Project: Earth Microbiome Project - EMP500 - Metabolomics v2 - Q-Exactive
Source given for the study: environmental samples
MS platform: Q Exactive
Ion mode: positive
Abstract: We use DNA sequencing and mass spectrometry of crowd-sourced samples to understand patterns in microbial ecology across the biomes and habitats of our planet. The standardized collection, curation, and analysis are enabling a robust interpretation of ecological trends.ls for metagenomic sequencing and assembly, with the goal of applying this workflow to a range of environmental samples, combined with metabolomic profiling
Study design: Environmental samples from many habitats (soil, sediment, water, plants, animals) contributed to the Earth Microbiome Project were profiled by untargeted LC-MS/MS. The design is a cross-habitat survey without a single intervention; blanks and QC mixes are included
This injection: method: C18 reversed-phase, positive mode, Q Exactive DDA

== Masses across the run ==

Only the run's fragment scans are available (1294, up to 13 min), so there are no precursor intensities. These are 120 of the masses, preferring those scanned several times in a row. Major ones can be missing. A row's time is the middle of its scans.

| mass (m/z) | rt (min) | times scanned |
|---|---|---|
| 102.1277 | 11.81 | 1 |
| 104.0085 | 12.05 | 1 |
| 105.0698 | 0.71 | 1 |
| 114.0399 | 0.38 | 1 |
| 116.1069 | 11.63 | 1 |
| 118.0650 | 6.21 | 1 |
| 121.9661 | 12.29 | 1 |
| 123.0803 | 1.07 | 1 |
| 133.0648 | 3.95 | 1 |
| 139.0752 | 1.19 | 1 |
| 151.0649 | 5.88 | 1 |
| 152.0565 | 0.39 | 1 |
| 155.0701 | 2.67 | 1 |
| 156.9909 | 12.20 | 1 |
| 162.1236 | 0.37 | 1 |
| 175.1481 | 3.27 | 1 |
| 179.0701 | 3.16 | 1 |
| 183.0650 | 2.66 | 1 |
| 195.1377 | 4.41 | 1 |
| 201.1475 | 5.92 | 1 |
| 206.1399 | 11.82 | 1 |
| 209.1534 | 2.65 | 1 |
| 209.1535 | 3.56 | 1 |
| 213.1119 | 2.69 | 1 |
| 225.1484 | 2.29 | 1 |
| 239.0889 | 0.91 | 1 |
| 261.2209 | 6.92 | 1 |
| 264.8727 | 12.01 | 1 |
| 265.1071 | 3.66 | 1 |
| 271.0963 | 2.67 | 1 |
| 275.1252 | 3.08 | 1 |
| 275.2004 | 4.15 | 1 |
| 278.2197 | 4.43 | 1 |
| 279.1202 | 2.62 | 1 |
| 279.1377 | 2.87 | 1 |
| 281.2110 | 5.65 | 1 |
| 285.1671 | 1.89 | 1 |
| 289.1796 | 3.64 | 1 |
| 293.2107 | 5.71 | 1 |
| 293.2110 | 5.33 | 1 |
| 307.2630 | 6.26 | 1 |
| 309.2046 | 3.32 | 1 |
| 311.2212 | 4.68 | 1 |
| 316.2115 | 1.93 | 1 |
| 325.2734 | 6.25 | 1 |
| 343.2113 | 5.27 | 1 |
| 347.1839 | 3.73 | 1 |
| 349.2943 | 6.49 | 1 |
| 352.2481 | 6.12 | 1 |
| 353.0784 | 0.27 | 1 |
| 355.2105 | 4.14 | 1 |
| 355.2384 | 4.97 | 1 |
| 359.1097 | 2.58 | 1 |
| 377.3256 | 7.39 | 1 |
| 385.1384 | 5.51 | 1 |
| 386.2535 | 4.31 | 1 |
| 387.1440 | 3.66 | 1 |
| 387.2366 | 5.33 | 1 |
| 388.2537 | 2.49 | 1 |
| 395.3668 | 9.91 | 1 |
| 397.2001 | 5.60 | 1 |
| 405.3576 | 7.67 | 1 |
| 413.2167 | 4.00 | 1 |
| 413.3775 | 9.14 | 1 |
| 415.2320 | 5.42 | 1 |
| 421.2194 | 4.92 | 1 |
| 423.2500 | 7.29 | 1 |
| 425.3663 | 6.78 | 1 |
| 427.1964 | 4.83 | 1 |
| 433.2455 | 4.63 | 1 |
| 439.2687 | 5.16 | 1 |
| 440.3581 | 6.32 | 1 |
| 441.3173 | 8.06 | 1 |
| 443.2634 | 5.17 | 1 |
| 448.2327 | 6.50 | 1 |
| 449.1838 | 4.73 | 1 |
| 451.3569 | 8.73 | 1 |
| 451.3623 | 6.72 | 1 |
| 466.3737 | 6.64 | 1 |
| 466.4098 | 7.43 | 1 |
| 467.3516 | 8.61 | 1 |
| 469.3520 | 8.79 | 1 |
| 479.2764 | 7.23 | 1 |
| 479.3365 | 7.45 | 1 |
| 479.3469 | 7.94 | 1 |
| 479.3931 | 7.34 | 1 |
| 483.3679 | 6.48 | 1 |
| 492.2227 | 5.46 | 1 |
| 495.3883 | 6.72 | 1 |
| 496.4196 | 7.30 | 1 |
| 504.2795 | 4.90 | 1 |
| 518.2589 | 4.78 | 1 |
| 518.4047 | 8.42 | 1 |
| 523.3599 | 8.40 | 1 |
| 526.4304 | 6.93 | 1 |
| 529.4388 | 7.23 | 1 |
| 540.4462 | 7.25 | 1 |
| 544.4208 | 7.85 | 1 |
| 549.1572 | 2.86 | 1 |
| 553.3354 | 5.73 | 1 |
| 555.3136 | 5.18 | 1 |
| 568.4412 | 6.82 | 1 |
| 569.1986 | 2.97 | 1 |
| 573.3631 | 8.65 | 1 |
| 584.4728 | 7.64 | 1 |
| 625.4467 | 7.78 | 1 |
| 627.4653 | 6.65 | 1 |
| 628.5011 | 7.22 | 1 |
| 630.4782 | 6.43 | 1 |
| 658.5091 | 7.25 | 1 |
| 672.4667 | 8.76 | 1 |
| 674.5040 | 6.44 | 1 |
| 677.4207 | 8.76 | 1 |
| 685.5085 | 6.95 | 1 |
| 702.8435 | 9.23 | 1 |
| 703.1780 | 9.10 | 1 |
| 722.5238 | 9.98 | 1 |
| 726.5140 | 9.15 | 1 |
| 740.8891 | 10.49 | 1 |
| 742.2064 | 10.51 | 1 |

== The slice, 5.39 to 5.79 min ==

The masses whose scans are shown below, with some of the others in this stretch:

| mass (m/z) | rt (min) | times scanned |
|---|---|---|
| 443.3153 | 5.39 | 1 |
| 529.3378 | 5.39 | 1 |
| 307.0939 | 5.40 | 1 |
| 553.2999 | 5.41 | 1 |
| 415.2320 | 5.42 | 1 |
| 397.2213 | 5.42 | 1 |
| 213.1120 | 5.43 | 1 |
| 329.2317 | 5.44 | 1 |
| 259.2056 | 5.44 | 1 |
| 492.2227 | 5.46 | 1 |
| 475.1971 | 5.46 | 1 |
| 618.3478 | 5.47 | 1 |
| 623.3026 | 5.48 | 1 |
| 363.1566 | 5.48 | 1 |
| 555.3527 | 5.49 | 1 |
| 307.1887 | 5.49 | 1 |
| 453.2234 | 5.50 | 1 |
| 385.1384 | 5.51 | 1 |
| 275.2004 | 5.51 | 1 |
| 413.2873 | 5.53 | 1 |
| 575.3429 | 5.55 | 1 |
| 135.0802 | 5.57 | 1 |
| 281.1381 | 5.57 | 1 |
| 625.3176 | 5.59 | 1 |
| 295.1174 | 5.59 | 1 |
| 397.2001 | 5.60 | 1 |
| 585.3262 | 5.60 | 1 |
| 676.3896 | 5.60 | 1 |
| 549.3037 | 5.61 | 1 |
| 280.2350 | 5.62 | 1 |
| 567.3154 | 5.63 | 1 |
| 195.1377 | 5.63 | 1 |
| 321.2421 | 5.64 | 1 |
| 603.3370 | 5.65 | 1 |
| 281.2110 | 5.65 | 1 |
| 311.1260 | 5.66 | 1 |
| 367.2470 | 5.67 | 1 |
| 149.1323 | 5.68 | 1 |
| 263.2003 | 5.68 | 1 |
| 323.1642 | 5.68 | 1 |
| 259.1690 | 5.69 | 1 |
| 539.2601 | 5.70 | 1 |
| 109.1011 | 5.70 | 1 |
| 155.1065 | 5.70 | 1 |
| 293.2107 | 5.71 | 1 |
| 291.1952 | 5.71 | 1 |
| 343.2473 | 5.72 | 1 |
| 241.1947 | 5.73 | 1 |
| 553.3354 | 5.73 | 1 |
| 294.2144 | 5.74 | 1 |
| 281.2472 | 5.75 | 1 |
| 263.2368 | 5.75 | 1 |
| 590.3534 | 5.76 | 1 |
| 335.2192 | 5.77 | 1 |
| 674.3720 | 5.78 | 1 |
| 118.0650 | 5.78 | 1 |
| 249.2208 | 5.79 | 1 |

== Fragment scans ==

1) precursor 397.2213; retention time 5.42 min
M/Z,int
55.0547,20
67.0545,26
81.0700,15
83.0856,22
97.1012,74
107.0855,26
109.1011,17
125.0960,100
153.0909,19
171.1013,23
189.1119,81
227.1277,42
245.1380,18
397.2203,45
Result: Tentative composition C21H33O7+. This ion alone may not settle the call.
Fragment ions:
m/z 55.0547 C4H7+
m/z 67.0545 C5H7+
m/z 81.0700 C6H9+
m/z 83.0856 C6H11+
m/z 97.1012 C7H13+
m/z 107.0855 C8H11+
m/z 109.1011 C8H13+
m/z 125.0960 C8H13O+
m/z 153.0909 C9H13O2+
m/z 171.1013 C9H15O3+
m/z 189.1119 C9H17O4+
m/z 227.1277 C12H19O4+
m/z 245.1380 C12H21O5+
m/z 397.2203 C21H33O7+ precursor

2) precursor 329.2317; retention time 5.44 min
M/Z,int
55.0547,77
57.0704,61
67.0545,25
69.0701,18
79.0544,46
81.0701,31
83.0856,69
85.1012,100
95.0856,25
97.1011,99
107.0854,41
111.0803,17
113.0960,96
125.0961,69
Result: Formula candidates: C18H33O5+ 0.84. The first would be C18H32O5 as [M+H]+. Under C18H33O5+: fragment formulas: 125.0961 C8H13O+, 113.0960 C7H13O+, 111.0803 C7H11O+, 107.0854 C8H11+, 97.1011 C7H13+, 95.0856 C7H11+, 85.1012 C6H13+, 83.0856 C6H11+, 81.0701 C6H9+, 79.0544 C6H7+, 69.0701 C5H9+, 67.0545 C5H7+, 57.0704 C4H9+, 55.0547 C4H7+.

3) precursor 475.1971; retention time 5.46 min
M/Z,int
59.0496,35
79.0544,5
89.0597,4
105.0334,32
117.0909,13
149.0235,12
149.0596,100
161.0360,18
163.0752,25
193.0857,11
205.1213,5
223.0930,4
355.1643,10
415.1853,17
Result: C25H31O9+; most likely C25H30O9 as [M+H]+. No structure assigned. This scan alone may not settle the call.
Fragment ions:
m/z 59.0496 C3H7O+
m/z 79.0544 C6H7+
m/z 105.0334 C7H5O+
m/z 117.0909 C6H13O2+
m/z 149.0235 C8H5O3+
m/z 149.0596 C9H9O2+
m/z 163.0752 C10H11O2+
m/z 193.0857 C11H13O3+
m/z 205.1213 C13H17O2+
Ranked candidates for C25H30O9 [M+H]+:
10% O=C(OCCOCCOCCOCCOCCOC(=O)c1ccccc1)C(=O)c1ccccc1
90% none of these

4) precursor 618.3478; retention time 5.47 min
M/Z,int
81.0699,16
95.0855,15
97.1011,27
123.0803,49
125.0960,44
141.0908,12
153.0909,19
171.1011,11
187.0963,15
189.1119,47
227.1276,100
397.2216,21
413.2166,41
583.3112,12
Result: Tentative composition C30H52NO12+. This ion alone may not settle the call.
Fragment ions:
m/z 81.0699 C6H9+
m/z 95.0855 C7H11+
m/z 97.1011 C7H13+
m/z 123.0803 C8H11O+
m/z 125.0960 C8H13O+
m/z 141.0908 C8H13O2+
m/z 153.0909 C9H13O2+
m/z 171.1011 C9H15O3+
m/z 187.0963 C9H15O4+
m/z 189.1119 C9H17O4+
m/z 227.1276 C12H19O4+
m/z 397.2216 C21H33O7+
m/z 413.2166 C21H33O8+
m/z 583.3112 C30H47O11+ loss of H2O + NH3

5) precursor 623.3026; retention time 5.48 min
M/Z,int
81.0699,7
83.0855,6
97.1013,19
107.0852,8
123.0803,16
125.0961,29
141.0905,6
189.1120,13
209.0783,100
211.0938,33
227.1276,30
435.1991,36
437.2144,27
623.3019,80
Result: Tentative composition C30H48NaO12+.
Fragment ions:
m/z 81.0699 C6H9+
m/z 83.0855 C6H11+
m/z 97.1013 C7H13+
m/z 107.0852 C8H11+
m/z 123.0803 C8H11O+
m/z 125.0961 C8H13O+
m/z 141.0905 C8H13O2+
m/z 189.1120 C9H17O4+
m/z 209.0783 C9H14NaO4+
m/z 211.0938 C9H16NaO4+
m/z 227.1276 C12H19O4+
m/z 435.1991 C21H32NaO8+
m/z 437.2144 C21H34NaO8+
m/z 623.3019 C30H48NaO12+ precursor

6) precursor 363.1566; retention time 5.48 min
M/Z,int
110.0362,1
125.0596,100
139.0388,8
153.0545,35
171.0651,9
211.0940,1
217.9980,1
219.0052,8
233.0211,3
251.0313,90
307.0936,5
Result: C16H28O7P+; most likely C16H27O7P as [M+H]+. No structure assigned. Likely class: Organic phosphoric acids and derivatives.
Fragment ions:
m/z 125.0596 C7H9O2+
m/z 139.0388 C7H7O3+
m/z 153.0545 C8H9O3+
m/z 171.0651 C8H11O4+
m/z 219.0052 C7H8O6P+
m/z 251.0313 C8H12O7P+
m/z 307.0936 C12H20O7P+ loss of C4H8

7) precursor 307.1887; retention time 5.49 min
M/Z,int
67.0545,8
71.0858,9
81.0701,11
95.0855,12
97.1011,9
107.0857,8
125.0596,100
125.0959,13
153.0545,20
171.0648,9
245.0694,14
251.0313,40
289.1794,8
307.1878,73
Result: Fragments with one fitting formula: 171.0648 C8H11O4+, 153.0545 C8H9O3+, 125.0959 C8H13O+, 125.0596 C7H9O2+, 107.0857 C8H11+, 97.1011 C7H13+, 95.0855 C7H11+, 81.0701 C6H9+, 71.0858 C5H11+, 67.0545 C5H7+.

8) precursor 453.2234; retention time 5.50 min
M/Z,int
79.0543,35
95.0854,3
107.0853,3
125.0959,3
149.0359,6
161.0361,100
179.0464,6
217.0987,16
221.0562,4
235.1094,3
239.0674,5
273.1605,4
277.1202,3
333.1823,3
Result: Formula candidates: C25H34NaO6+ 0.10. Fragments with one fitting formula: 79.0543 C6H7+.

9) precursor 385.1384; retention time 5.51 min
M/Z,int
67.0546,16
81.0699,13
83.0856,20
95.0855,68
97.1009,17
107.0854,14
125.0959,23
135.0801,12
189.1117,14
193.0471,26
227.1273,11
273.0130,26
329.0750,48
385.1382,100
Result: Comes out with scan 6, and together they fit one molecule, C16H27O7P, as [M+H]+ there and [M+Na]+ here. That would make the ion C16H27NaO7P+.
Fragment ions:
m/z 67.0546 C5H7+
m/z 81.0699 C6H9+
m/z 83.0856 C6H11+
m/z 95.0855 C7H11+
m/z 97.1009 C7H13+
m/z 107.0854 C8H11+
m/z 125.0959 C8H13O+
m/z 135.0801 C9H11O+
m/z 189.1117 C9H17O4+
m/z 193.0471 C8H10NaO4+
m/z 227.1273 C12H19O4+
m/z 273.0130 C8H11NaO7P+
m/z 329.0750 C12H19NaO7P+ loss of C4H8
m/z 385.1382 C16H27NaO7P+ precursor

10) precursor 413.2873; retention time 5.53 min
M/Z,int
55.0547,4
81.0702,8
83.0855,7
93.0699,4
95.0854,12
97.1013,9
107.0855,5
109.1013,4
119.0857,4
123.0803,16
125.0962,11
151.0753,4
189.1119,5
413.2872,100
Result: Formula candidates: C21H42NaO6+ 0.12. Fragments with one fitting formula: 151.0753 C9H11O2+, 125.0962 C8H13O+, 123.0803 C8H11O+, 119.0857 C9H11+, 109.1013 C8H13+, 107.0855 C8H11+, 97.1013 C7H13+, 95.0854 C7H11+, 93.0699 C7H9+, 83.0855 C6H11+, 81.0702 C6H9+.

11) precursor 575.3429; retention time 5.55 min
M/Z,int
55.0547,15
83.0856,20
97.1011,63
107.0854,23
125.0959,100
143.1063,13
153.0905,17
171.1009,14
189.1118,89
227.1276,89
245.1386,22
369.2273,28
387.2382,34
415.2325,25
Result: Tentative composition C29H51O11+.
Fragment ions:
m/z 55.0547 C4H7+
m/z 83.0856 C6H11+
m/z 97.1011 C7H13+
m/z 107.0854 C8H11+
m/z 125.0959 C8H13O+
m/z 143.1063 C8H15O2+
m/z 153.0905 C9H13O2+
m/z 171.1009 C9H15O3+
m/z 189.1118 C9H17O4+
m/z 227.1276 C12H19O4+
m/z 245.1386 C12H21O5+
m/z 369.2273 C20H33O6+
m/z 387.2382 C20H35O7+
m/z 415.2325 C21H35O8+

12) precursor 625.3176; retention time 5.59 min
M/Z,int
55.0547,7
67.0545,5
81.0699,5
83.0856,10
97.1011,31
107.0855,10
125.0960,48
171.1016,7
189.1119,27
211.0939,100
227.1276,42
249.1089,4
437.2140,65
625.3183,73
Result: Tentative composition C30H50NaO12+.
Fragment ions:
m/z 55.0547 C4H7+
m/z 67.0545 C5H7+
m/z 81.0699 C6H9+
m/z 83.0856 C6H11+
m/z 97.1011 C7H13+
m/z 107.0855 C8H11+
m/z 125.0960 C8H13O+
m/z 171.1016 C9H15O3+
m/z 189.1119 C9H17O4+
m/z 211.0939 C9H16NaO4+
m/z 227.1276 C12H19O4+
m/z 437.2140 C21H34NaO8+
m/z 625.3183 C30H50NaO12+ precursor

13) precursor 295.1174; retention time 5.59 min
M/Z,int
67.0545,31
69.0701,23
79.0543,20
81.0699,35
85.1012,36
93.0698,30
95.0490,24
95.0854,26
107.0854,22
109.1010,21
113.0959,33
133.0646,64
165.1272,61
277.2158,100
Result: Ion formula C15H19O6+; adduct and structure open.
Fragment ions:
m/z 67.0545 C5H7+
m/z 69.0701 C5H9+
m/z 79.0543 C6H7+
m/z 81.0699 C6H9+
m/z 85.1012 C6H13+
m/z 93.0698 C7H9+
m/z 95.0490 C6H7O+
m/z 95.0854 C7H11+
m/z 107.0854 C8H11+
m/z 109.1010 C8H13+
m/z 113.0959 C7H13O+
m/z 133.0646 C9H9O+
m/z 165.1272 C11H17O+

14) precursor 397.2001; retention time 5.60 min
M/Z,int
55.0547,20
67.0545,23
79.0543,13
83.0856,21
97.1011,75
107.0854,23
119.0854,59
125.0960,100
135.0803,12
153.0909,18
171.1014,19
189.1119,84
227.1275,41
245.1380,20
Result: Ion formula C24H29O5+; adduct and structure open. This scan alone may not settle the call.
Fragment ions:
m/z 55.0547 C4H7+
m/z 67.0545 C5H7+
m/z 79.0543 C6H7+
m/z 83.0856 C6H11+
m/z 97.1011 C7H13+
m/z 107.0854 C8H11+
m/z 119.0854 C9H11+
m/z 125.0960 C8H13O+
m/z 135.0803 C9H11O+
m/z 153.0909 C9H13O2+
m/z 171.1014 C9H15O3+
m/z 189.1119 C9H17O4+
m/z 227.1275 C12H19O4+
m/z 245.1380 C12H21O5+
Ranked candidates for C24H30O6 [M+H-H2O]+:
17% Dimethyldibenzylidene sorbitol, Cc1ccc(C2OC3COC(c4ccc(C)c(C)c4)OC3C(C(O)CO)O2)cc1C
6% Cc1ccc(C)c(C2OC3COC(c4cc(C)ccc4C)OC3C(C(O)CO)O2)c1
77% none of these

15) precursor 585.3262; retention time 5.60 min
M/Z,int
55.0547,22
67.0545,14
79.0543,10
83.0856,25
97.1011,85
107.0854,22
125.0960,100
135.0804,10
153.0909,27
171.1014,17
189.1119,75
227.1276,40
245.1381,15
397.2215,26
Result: Tentative composition C30H49O11+.
Fragment ions:
m/z 55.0547 C4H7+
m/z 67.0545 C5H7+
m/z 79.0543 C6H7+
m/z 83.0856 C6H11+
m/z 97.1011 C7H13+
m/z 107.0854 C8H11+
m/z 125.0960 C8H13O+
m/z 135.0804 C9H11O+
m/z 153.0909 C9H13O2+
m/z 171.1014 C9H15O3+
m/z 189.1119 C9H17O4+
m/z 227.1276 C12H19O4+
m/z 245.1381 C12H21O5+
m/z 397.2215 C21H33O7+

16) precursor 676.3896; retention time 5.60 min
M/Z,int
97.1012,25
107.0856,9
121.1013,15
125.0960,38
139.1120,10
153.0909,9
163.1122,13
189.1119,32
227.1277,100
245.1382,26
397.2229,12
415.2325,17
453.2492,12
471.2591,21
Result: Formula candidates: C33H58NO13+ 0.74. The first would be C33H54O13 as [M+NH4]+. Under C33H58NO13+: fragment formulas: 471.2591 C24H39O9+, 453.2492 C24H37O8+, 415.2325 C21H35O8+, 397.2229 C21H33O7+, 245.1382 C12H21O5+, 227.1277 C12H19O4+, 189.1119 C9H17O4+, 163.1122 C11H15O+, 153.0909 C9H13O2+, 139.1120 C9H15O+, 125.0960 C8H13O+, 121.1013 C9H13+, 107.0856 C8H11+, 97.1012 C7H13+.

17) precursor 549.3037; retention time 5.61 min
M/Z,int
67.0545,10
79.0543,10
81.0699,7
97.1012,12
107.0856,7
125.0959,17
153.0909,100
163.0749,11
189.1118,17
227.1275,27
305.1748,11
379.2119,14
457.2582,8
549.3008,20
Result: Tentative composition C29H42N4NaO5+. This ion alone may not settle the call.
Fragment ions:
m/z 67.0545 C5H7+
m/z 79.0543 C6H7+
m/z 81.0699 C6H9+
m/z 97.1012 C7H13+
m/z 107.0856 C8H11+
m/z 125.0959 C8H13O+
m/z 153.0909 C9H13O2+
m/z 163.0749 C10H11O2+
m/z 305.1748 C18H25O4+
m/z 379.2119 C22H27N4O2+
m/z 549.3008 C29H42N4NaO5+ precursor

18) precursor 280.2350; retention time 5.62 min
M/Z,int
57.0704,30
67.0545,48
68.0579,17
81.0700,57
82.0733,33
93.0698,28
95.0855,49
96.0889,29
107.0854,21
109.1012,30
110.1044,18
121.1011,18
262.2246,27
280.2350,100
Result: Ion formula C18H31O2+; adduct and structure open. Likely class: Fatty Acyls. What was isolated is the M+1 isotope of that ion.

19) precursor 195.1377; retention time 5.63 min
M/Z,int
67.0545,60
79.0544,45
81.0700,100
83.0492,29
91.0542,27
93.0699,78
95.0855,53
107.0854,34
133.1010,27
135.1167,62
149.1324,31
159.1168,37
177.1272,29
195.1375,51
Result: Ion formula C12H19O2+; adduct and structure open.
Fragment ions:
m/z 67.0545 C5H7+
m/z 79.0544 C6H7+
m/z 81.0700 C6H9+
m/z 83.0492 C5H7O+
m/z 91.0542 C7H7+
m/z 93.0699 C7H9+
m/z 95.0855 C7H11+
m/z 107.0854 C8H11+ loss of C4H8O2
m/z 133.1010 C10H13+ loss of C2H6O2
m/z 135.1167 C10H15+ loss of C2H4O2
m/z 149.1324 C11H17+ loss of CH2O2
m/z 159.1168 C12H15+ loss of 2 H2O
m/z 177.1272 C12H17O+ loss of H2O
m/z 195.1375 C12H19O2+ precursor

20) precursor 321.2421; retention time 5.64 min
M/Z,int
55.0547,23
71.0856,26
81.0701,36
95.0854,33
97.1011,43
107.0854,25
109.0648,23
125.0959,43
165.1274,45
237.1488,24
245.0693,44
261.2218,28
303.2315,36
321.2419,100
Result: Ion formula C20H33O3+; adduct and structure open.
Fragment ions:
m/z 55.0547 C4H7+
m/z 71.0856 C5H11+
m/z 81.0701 C6H9+
m/z 95.0854 C7H11+
m/z 97.1011 C7H13+
m/z 107.0854 C8H11+
m/z 109.0648 C7H9O+
m/z 125.0959 C8H13O+
m/z 165.1274 C11H17O+
m/z 237.1488 C14H21O3+ loss of C6H12
m/z 261.2218 C18H29O+ loss of C2H4O2
m/z 303.2315 C20H31O2+ loss of H2O
m/z 321.2419 C20H33O3+ precursor

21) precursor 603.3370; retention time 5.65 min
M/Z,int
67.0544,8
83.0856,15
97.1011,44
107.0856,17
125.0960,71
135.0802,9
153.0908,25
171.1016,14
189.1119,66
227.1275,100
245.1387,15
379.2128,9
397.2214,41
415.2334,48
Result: Tentative composition C30H51O12+.
Fragment ions:
m/z 67.0544 C5H7+
m/z 83.0856 C6H11+
m/z 97.1011 C7H13+
m/z 107.0856 C8H11+
m/z 125.0960 C8H13O+
m/z 135.0802 C9H11O+
m/z 153.0908 C9H13O2+
m/z 171.1016 C9H15O3+
m/z 189.1119 C9H17O4+
m/z 227.1275 C12H19O4+
m/z 245.1387 C12H21O5+
m/z 397.2214 C21H33O7+
m/z 415.2334 C21H35O8+

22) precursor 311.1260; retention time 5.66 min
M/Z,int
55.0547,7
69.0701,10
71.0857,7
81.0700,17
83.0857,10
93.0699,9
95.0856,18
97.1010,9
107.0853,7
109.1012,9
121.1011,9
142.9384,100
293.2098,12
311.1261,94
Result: Fragments with one fitting formula: 121.1011 C9H13+, 109.1012 C8H13+, 107.0853 C8H11+, 97.1010 C7H13+, 95.0856 C7H11+, 93.0699 C7H9+, 83.0857 C6H11+, 81.0700 C6H9+, 71.0857 C5H11+, 69.0701 C5H9+, 55.0547 C4H7+.

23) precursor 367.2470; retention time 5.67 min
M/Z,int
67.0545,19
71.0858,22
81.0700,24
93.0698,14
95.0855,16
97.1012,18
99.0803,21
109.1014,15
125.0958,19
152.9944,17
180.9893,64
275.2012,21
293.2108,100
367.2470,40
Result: Tentative composition C21H35O5+.
Fragment ions:
m/z 67.0545 C5H7+
m/z 71.0858 C5H11+
m/z 81.0700 C6H9+
m/z 93.0698 C7H9+
m/z 95.0855 C7H11+
m/z 97.1012 C7H13+
m/z 99.0803 C6H11O+
m/z 109.1014 C8H13+
m/z 125.0958 C8H13O+
m/z 275.2012 C18H27O2+ loss of C3H8O3
m/z 293.2108 C18H29O3+ loss of C3H6O2
m/z 367.2470 C21H35O5+ precursor

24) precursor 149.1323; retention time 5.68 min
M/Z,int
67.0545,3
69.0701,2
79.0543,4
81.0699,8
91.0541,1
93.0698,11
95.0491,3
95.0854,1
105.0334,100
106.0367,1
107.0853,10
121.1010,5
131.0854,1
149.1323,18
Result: Ion formula C11H17+; adduct and structure open.

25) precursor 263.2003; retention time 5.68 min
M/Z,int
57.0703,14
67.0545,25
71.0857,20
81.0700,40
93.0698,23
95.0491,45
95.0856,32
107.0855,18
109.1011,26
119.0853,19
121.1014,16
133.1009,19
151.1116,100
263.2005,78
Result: Ion formula C17H27O2+; adduct and structure open.
Fragment ions:
m/z 57.0703 C4H9+
m/z 67.0545 C5H7+
m/z 71.0857 C5H11+
m/z 81.0700 C6H9+
m/z 93.0698 C7H9+
m/z 95.0491 C6H7O+
m/z 95.0856 C7H11+
m/z 107.0855 C8H11+
m/z 109.1011 C8H13+
m/z 119.0853 C9H11+
m/z 121.1014 C9H13+
m/z 133.1009 C10H13+
m/z 151.1116 C10H15O+
m/z 263.2005 C17H27O2+ precursor

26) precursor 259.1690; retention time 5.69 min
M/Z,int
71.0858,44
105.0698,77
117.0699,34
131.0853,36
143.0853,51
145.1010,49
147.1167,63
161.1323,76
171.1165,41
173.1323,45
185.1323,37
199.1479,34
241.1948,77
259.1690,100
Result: Ion formula C17H23O2+; adduct and structure open.
Fragment ions:
m/z 71.0858 C5H11+
m/z 105.0698 C8H9+
m/z 117.0699 C9H9+
m/z 131.0853 C10H11+
m/z 143.0853 C11H11+
m/z 145.1010 C11H13+
m/z 147.1167 C11H15+
m/z 161.1323 C12H17+ loss of C5H6O2
m/z 171.1165 C13H15+ loss of C4H8O2
m/z 173.1323 C13H17+ loss of C4H6O2
m/z 185.1323 C14H17+ loss of C3H6O2
m/z 199.1479 C15H19+ loss of C2H4O2
m/z 259.1690 C17H23O2+ precursor

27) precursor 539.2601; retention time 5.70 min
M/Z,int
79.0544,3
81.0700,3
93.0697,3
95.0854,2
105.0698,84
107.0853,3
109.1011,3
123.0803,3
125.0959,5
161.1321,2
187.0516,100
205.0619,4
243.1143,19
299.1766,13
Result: Formula candidates: C29H40NaO8+ 0.19. Fragments with one fitting formula: 105.0698 C8H9+.

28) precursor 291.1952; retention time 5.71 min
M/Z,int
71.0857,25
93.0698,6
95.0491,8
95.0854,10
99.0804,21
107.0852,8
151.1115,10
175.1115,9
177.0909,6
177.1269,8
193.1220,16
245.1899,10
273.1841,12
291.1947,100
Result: Tentatively the lipid FA 18:4;O2 (C18H28O4, [M+H-H2O]+).
Fragment ions:
m/z 71.0857 C5H11+
m/z 93.0698 C7H9+
m/z 95.0491 C6H7O+
m/z 95.0854 C7H11+
m/z 99.0804 C6H11O+
m/z 107.0852 C8H11+
m/z 151.1115 C10H15O+
m/z 175.1115 C12H15O+
m/z 177.0909 C11H13O2+
m/z 177.1269 C12H17O+
m/z 193.1220 C12H17O2+ loss of C6H10O
m/z 245.1899 C17H25O+ loss of CH2O2
m/z 273.1841 C18H25O2+ loss of H2O
m/z 291.1947 C18H27O3+ precursor

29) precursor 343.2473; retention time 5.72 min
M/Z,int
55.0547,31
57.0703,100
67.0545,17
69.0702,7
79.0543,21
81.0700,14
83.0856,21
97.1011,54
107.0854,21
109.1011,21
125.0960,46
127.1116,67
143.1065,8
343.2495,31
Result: Tentative composition C19H35O5+.
Fragment ions:
m/z 55.0547 C4H7+
m/z 57.0703 C4H9+
m/z 67.0545 C5H7+
m/z 69.0702 C5H9+
m/z 79.0543 C6H7+
m/z 81.0700 C6H9+
m/z 83.0856 C6H11+
m/z 97.1011 C7H13+
m/z 107.0854 C8H11+
m/z 109.1011 C8H13+
m/z 125.0960 C8H13O+
m/z 127.1116 C8H15O+
m/z 143.1065 C8H15O2+
m/z 343.2495 C19H35O5+ precursor

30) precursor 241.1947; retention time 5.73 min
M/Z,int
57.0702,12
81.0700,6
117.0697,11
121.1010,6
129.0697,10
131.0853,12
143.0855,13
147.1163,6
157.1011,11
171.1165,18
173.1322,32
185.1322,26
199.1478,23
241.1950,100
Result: Ion formula C18H25+; adduct and structure open.
Fragment ions:
m/z 57.0702 C4H9+
m/z 81.0700 C6H9+
m/z 117.0697 C9H9+
m/z 121.1010 C9H13+
m/z 129.0697 C10H9+
m/z 131.0853 C10H11+
m/z 143.0855 C11H11+ loss of C7H14
m/z 147.1163 C11H15+ loss of C7H10
m/z 157.1011 C12H13+ loss of C6H12
m/z 171.1165 C13H15+ loss of C5H10
m/z 173.1322 C13H17+ loss of C5H8
m/z 185.1322 C14H17+ loss of C4H8
m/z 199.1478 C15H19+ loss of C3H6
m/z 241.1950 C18H25+ precursor

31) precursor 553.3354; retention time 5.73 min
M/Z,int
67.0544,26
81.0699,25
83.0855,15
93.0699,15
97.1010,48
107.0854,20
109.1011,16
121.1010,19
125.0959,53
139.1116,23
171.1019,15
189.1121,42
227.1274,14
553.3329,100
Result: C28H50NaO9+; most likely C28H50O9 as [M+Na]+. No structure assigned. This scan alone may not settle the call.
Fragment ions:
m/z 67.0544 C5H7+
m/z 81.0699 C6H9+
m/z 83.0855 C6H11+
m/z 93.0699 C7H9+
m/z 97.1010 C7H13+
m/z 107.0854 C8H11+
m/z 109.1011 C8H13+
m/z 121.1010 C9H13+
m/z 125.0959 C8H13O+
m/z 139.1116 C9H15O+
m/z 171.1019 C9H15O3+
m/z 189.1121 C9H17O4+
m/z 227.1274 C12H19O4+
m/z 553.3329 C28H50NaO9+ precursor

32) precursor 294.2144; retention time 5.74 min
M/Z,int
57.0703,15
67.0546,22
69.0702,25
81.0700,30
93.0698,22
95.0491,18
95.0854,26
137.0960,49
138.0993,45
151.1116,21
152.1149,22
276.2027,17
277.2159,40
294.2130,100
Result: Ion formula C18H29O3+; adduct and structure open. What was isolated is the M+1 isotope of that ion.

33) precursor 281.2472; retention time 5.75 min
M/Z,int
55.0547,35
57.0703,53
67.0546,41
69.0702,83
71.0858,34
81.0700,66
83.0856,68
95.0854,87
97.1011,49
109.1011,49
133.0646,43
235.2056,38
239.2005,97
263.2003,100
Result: Ion formula C18H33O2+; adduct and structure open.
Fragment ions:
m/z 55.0547 C4H7+
m/z 57.0703 C4H9+
m/z 67.0546 C5H7+
m/z 69.0702 C5H9+
m/z 71.0858 C5H11+
m/z 81.0700 C6H9+
m/z 83.0856 C6H11+
m/z 95.0854 C7H11+
m/z 97.1011 C7H13+
m/z 109.1011 C8H13+
m/z 235.2056 C16H27O+ loss of C2H6O
m/z 239.2005 C15H27O2+ loss of C3H6

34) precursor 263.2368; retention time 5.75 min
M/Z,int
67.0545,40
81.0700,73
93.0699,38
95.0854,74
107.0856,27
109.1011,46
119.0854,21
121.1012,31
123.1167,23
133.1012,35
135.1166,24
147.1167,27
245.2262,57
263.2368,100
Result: Ion formula C18H31O+; adduct and structure open. Likely class: Fatty Acyls.
Fragment ions:
m/z 67.0545 C5H7+
m/z 81.0700 C6H9+
m/z 93.0699 C7H9+
m/z 95.0854 C7H11+
m/z 107.0856 C8H11+
m/z 109.1011 C8H13+
m/z 119.0854 C9H11+
m/z 121.1012 C9H13+
m/z 123.1167 C9H15+
m/z 133.1012 C10H13+
m/z 135.1166 C10H15+
m/z 147.1167 C11H15+
m/z 245.2262 C18H29+ loss of H2O
m/z 263.2368 C18H31O+ precursor

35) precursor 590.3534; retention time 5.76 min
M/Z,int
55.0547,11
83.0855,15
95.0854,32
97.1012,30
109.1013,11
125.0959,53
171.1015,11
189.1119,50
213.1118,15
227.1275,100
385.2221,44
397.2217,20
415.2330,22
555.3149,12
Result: Formula candidates: C29H52NO11+ 0.73. Under C29H52NO11+: assigned product ions: 555.3149 C29H47O10+, 415.2330 C21H35O8+, 397.2217 C21H33O7+, 385.2221 C20H33O7+, 227.1275 C12H19O4+, 213.1118 C11H17O4+, 189.1119 C9H17O4+, 171.1015 C9H15O3+, 125.0959 C8H13O+, 109.1013 C8H13+, 97.1012 C7H13+, 95.0854 C7H11+, 83.0855 C6H11+, 55.0547 C4H7+.

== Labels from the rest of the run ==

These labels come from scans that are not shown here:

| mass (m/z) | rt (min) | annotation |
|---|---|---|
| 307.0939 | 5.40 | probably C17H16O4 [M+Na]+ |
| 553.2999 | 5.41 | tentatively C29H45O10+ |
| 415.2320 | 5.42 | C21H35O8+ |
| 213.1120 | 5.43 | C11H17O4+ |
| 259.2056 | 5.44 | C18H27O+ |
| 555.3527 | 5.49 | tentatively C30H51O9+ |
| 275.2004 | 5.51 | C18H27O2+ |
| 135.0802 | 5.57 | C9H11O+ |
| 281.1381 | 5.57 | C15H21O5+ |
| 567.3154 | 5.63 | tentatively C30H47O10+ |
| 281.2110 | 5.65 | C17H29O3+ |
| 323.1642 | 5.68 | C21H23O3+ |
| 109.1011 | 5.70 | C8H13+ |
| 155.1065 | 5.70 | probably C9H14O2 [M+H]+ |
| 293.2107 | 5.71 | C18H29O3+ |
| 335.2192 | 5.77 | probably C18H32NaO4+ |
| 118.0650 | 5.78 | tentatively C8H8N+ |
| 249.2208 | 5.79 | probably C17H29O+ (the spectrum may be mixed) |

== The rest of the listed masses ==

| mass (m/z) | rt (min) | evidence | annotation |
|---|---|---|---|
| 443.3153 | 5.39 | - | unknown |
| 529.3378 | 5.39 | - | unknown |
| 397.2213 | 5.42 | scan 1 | tentatively C21H33O7+ |
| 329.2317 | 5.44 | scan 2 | unknown |
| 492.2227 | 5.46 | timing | probably [M+NH4]+ of the molecule that gives 475.1971 (C25H30O9) |
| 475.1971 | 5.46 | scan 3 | probably C25H30O9 [M+H]+ |
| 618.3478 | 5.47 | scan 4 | tentatively C30H52NO12+ |
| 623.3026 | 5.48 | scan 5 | tentatively C30H48NaO12+ |
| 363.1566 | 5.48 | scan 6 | probably C16H27O7P [M+H]+ |
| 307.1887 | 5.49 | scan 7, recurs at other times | unknown (perhaps background, or a peak's tail) |
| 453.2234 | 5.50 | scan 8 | unknown |
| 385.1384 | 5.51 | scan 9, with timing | probably [M+Na]+ of the molecule that gives 363.1566 (C16H27O7P) |
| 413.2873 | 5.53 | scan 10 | unknown |
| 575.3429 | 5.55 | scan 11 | tentatively C29H51O11+ |
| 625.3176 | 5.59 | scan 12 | tentatively C30H50NaO12+ |
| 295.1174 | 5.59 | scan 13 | C15H19O6+ |
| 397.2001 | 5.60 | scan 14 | probably C24H29O5+ |
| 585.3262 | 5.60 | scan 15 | tentatively C30H49O11+ |
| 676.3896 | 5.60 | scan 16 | unknown |
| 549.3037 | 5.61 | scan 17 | tentatively C29H42N4NaO5+ |
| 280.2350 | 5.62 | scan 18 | perhaps an isotope peak of C18H31O2+ |
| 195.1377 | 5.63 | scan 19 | C12H19O2+ |
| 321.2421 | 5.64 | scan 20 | C20H33O3+ |
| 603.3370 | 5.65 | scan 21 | tentatively C30H51O12+ |
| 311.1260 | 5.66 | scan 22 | unknown |
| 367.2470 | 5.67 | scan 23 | tentatively C21H35O5+ |
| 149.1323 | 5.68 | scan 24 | probably C11H17+ |
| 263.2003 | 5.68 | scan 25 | C17H27O2+ |
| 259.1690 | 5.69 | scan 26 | C17H23O2+ |
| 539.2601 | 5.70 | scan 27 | unknown |
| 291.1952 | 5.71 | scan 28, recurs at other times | tentatively FA 18:4;O2, C18H28O4 [M+H-H2O]+ (perhaps background, or a peak's tail) |
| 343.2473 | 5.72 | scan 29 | tentatively C19H35O5+ |
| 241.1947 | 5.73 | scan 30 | C18H25+ |
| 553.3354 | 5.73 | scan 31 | probably C28H50O9 [M+Na]+ |
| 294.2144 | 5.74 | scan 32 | perhaps an isotope peak of C18H29O3+ |
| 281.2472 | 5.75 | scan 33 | C18H33O2+ |
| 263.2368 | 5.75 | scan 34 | C18H31O+ |
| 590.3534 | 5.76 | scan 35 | unknown |
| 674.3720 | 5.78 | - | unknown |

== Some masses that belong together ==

- At 5.46 min, 2 masses probably come from one molecule, C25H30O9: 475.1971 [M+H]+ and 492.2227 [M+NH4]+.
- At 5.48 min, 2 masses probably come from one molecule, C16H27O7P: 363.1566 [M+H]+ and 385.1384 [M+Na]+.